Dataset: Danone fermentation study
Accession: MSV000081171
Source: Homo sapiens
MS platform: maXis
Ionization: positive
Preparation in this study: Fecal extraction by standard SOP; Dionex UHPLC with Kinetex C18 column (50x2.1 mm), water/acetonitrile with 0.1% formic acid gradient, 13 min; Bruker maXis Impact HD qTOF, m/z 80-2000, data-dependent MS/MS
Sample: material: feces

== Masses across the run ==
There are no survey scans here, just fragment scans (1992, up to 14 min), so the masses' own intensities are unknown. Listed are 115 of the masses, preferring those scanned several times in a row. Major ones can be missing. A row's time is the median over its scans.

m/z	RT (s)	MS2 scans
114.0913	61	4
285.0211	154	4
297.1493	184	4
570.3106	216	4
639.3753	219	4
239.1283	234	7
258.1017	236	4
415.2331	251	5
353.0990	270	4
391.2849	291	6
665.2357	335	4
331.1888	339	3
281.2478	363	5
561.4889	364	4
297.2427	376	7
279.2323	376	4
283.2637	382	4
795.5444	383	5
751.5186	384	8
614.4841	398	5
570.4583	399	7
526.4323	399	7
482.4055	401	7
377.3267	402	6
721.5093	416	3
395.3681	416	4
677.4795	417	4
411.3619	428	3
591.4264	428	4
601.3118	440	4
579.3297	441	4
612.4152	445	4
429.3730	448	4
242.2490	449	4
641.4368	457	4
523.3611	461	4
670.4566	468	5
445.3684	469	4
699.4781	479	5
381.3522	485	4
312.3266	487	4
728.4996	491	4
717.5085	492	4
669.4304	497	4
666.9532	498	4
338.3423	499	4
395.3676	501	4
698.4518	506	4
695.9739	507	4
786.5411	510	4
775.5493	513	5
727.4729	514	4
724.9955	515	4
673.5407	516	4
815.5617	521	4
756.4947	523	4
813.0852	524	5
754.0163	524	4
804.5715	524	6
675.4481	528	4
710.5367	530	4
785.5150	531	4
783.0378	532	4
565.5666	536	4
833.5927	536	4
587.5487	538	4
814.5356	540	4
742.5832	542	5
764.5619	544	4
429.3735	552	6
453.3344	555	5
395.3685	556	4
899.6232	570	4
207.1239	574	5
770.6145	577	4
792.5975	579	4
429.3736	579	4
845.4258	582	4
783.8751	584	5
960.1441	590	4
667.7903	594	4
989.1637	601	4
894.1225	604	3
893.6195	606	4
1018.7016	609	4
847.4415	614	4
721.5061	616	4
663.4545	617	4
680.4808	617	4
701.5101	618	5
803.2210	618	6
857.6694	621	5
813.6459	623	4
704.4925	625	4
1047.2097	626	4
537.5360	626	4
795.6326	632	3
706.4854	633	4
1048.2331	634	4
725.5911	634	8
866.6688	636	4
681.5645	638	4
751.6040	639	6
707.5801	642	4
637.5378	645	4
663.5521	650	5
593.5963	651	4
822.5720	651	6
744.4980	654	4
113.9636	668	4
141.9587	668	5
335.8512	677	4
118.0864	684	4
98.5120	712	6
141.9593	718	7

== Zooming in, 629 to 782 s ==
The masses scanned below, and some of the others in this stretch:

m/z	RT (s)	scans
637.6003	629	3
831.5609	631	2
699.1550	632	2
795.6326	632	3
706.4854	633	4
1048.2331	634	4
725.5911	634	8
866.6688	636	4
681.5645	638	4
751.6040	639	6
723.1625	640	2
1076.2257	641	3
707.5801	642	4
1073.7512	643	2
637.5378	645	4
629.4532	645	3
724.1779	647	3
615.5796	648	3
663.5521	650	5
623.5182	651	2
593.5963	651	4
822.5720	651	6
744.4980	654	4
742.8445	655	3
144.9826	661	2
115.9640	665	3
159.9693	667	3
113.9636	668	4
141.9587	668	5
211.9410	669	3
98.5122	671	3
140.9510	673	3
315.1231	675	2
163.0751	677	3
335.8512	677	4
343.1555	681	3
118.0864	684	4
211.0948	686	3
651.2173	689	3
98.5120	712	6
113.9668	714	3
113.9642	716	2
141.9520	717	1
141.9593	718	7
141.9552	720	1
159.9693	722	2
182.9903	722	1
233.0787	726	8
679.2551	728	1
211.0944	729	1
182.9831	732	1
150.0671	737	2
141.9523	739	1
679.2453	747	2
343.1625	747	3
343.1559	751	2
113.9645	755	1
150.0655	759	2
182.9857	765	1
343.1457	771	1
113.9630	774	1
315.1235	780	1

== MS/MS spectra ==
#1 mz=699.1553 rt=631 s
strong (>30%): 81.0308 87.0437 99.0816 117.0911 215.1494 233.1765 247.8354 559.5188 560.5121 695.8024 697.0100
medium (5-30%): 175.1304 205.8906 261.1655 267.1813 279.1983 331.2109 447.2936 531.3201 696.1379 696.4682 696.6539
Fragments with one fitting formula: 117.0911 C6H13O2+, 87.0437 C4H7O2+.

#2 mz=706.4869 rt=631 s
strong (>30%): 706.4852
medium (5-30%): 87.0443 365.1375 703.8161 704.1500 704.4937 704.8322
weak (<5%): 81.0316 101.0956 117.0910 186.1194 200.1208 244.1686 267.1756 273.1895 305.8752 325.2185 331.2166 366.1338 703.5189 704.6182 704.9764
Fragments with one fitting formula: 117.0910 C6H13O2+, 87.0443 C4H7O2+.

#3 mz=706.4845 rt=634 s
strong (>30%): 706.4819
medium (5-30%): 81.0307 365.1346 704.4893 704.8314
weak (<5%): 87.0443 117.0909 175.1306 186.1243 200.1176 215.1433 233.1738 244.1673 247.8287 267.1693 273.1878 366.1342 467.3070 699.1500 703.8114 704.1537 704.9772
Fragments with one fitting formula: 117.0909 C6H13O2+, 87.0443 C4H7O2+.

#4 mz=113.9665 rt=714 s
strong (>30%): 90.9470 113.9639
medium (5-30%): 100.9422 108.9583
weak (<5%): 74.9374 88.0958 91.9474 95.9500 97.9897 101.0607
Likely inorganic or metal-containing ion. This scan alone may not settle the call.

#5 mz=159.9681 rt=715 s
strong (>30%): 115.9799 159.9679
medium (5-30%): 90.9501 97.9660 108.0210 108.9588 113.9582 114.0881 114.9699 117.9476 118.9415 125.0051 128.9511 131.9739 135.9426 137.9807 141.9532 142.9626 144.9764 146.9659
Likely inorganic or metal-containing ion.

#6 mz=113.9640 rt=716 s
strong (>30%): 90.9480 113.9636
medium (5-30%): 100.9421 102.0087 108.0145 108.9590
Likely inorganic or metal-containing ion.

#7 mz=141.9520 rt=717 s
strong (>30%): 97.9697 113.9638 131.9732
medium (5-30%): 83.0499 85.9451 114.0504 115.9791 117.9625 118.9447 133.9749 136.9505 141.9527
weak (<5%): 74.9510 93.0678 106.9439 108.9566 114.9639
Likely inorganic or metal-containing ion.

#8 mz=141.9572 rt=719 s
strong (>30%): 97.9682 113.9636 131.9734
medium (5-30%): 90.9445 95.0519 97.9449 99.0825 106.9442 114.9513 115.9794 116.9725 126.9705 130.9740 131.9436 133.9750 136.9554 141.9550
Likely inorganic or metal-containing ion.

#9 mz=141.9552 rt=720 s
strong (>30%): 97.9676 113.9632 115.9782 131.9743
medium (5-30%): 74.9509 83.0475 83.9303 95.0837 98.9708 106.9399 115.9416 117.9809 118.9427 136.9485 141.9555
Likely inorganic or metal-containing ion.

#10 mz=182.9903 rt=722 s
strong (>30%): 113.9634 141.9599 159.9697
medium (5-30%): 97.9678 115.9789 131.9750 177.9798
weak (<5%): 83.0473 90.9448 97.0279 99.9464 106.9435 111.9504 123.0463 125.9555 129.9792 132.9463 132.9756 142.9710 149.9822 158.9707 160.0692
Likely inorganic or metal-containing ion.

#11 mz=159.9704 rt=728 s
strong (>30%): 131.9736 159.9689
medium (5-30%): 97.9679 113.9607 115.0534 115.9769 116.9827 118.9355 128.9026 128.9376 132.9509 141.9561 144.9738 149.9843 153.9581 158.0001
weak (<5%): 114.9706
Tentative composition C4H2NO4S+. This scan alone may not settle the call.

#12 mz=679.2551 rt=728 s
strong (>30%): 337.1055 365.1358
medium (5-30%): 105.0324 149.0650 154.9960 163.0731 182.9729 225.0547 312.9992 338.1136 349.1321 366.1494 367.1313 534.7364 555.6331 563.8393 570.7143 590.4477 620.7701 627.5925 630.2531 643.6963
Tentative formulas, best first: C36H38F3N4O4S+, score 0.12.

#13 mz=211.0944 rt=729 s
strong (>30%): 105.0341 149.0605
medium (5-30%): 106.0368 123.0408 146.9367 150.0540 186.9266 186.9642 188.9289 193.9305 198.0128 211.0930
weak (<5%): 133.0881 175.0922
Tentative composition C9H16NaO4+. This scan alone may not settle the call.

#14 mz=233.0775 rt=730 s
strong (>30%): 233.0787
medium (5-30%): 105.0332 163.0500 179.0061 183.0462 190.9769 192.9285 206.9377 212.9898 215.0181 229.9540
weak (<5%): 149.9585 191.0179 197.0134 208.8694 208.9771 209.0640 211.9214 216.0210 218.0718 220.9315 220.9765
Tentative composition C11H14NaO4+. This scan alone may not settle the call.

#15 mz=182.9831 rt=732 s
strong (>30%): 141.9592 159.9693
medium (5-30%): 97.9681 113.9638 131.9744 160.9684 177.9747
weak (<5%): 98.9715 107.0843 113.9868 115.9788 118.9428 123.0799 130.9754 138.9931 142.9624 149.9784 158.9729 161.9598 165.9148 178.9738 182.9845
Likely inorganic or metal-containing ion.

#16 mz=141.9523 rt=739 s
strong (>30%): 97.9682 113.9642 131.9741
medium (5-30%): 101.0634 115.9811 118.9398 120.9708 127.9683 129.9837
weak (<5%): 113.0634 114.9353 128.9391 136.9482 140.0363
Likely inorganic or metal-containing ion.

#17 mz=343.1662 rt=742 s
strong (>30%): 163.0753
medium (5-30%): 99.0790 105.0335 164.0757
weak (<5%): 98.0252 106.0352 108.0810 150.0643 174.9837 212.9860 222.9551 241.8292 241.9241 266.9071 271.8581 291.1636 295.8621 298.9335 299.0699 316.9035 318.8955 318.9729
Tentative composition C19H23N2O4+. This scan alone may not settle the call.
Annotated peaks:
- 105.0335: C7H5O+
- 163.0753: C10H11O2+ (C9H12N2O2 lost)

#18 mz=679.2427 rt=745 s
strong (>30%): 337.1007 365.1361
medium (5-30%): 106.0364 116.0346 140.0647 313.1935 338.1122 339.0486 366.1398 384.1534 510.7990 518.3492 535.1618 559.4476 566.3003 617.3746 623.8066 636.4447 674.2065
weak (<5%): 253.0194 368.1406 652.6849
Ion C35H35N8O5S+, likely [M+H]+ of C35H34N8O5S; structure open. This scan alone may not settle the call.
Annotated peaks:
- 116.0346: C4H6NO3+
- 384.1534: C24H22N3S+
Structure candidates for C35H34N8O5S [M+H]+, most likely first:
- 21% [C-]#[N+]C(=Cc1cc2c(s1)-c1ccc(N(C)CCOC(=O)NCc3ccc(COc4nc(N)nc5nc[nH]c45)cc3)cc1C2(C)C)C(=O)OC
- 9% COC(=O)C(C#N)=Cc1cc2c(s1)-c1ccc(N(C)CCOC(=O)NCc3ccc(COc4nc(N)nc5nc[nH]c45)cc3)cc1C2(C)C
- 70% something else

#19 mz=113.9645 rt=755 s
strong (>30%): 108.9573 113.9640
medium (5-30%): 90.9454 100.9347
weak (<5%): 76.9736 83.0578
Reads as iron adduct ion (FeC2H4NO+). This scan alone may not settle the call.

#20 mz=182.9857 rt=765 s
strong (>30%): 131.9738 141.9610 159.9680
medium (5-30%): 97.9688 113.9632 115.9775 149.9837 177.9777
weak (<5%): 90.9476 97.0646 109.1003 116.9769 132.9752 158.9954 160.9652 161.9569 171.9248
Likely inorganic or metal-containing ion.

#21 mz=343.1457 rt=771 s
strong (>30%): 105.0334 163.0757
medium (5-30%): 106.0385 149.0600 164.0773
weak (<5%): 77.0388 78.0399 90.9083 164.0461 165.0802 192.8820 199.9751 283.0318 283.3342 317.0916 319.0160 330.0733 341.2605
Tentative formulas, best first: C21H24ClO2+, score 0.25.

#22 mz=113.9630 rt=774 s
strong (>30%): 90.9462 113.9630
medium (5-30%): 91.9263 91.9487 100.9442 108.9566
Likely inorganic or metal-containing ion.

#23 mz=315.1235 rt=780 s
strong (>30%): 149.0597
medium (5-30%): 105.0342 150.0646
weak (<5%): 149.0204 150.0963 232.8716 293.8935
Likely Diethylene glycol dibenzoate, O=C(OCCOCCOC(=O)c1ccccc1)c1ccccc1 or a close isomer (C18H18O5, [M+H]+).
Annotated peaks:
- 105.0342: C7H5O+
- 149.0597: C9H9O2+ (C9H10O3 lost)
Structure candidates for C18H18O5 [M+H]+, most likely first:
- 42% Diethylene glycol dibenzoate, O=C(OCCOCCOC(=O)c1ccccc1)c1ccccc1
- 58% something else

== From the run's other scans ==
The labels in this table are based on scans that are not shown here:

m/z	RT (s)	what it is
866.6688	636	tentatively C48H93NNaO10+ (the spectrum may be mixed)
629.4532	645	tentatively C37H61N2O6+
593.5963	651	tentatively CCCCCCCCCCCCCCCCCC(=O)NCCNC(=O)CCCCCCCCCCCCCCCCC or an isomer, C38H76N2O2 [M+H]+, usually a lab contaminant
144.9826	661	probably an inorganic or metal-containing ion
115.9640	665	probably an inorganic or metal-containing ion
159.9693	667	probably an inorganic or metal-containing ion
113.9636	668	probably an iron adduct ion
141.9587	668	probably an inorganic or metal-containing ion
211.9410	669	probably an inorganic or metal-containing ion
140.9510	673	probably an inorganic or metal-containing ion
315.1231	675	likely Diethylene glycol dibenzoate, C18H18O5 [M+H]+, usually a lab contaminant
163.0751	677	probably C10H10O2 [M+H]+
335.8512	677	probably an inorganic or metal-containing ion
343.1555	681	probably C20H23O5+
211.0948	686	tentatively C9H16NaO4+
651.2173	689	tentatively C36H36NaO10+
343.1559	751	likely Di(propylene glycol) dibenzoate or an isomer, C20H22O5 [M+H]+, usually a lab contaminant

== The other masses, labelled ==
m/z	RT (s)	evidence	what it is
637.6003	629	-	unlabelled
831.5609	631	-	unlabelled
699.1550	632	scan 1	unlabelled
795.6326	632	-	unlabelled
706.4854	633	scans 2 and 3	unlabelled
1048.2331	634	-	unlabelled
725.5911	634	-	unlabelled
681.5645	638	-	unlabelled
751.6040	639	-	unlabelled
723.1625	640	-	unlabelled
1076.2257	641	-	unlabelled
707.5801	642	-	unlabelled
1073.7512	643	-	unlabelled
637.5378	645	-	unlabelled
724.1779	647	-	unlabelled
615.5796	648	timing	probably [M+Na]+ of the molecule that gives 593.5963 (C38H76N2O2), usually a lab contaminant
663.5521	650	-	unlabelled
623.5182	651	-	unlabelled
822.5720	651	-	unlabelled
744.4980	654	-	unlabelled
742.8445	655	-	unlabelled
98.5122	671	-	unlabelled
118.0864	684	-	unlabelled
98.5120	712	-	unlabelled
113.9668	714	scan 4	probably an inorganic or metal-containing ion
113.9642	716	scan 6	probably an inorganic or metal-containing ion
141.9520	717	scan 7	probably an inorganic or metal-containing ion
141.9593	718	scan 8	probably an inorganic or metal-containing ion
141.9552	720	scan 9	probably an inorganic or metal-containing ion
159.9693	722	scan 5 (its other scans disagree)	probably an inorganic or metal-containing ion
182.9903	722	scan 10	probably an inorganic or metal-containing ion
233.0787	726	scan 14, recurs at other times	tentatively C11H14NaO4+ (perhaps background, or a peak's tail)
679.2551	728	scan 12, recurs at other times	unlabelled (perhaps background, or a peak's tail)
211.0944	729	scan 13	tentatively C9H16NaO4+
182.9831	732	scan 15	probably an inorganic or metal-containing ion
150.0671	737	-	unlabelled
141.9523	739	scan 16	probably an inorganic or metal-containing ion
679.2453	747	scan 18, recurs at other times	probably C35H34N8O5S [M+H]+ (perhaps background, or a peak's tail)
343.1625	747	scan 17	tentatively C19H23N2O4+
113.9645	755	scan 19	probably an iron adduct ion
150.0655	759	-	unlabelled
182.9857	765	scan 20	probably an inorganic or metal-containing ion
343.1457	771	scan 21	unlabelled
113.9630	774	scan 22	probably an inorganic or metal-containing ion
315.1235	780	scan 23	likely Diethylene glycol dibenzoate or an isomer, C18H18O5 [M+H]+, usually a lab contaminant

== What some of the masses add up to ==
- At 651 s, 2 masses probably come from one molecule, tentatively CCCCCCCCCCCCCCCCCC(=O)NCCNC(=O)CCCCCCCCCCCCCCCCC or an isomer (C38H76N2O2), usually a lab contaminant: 593.5963 [M+H]+ and 615.5796 [M+Na]+.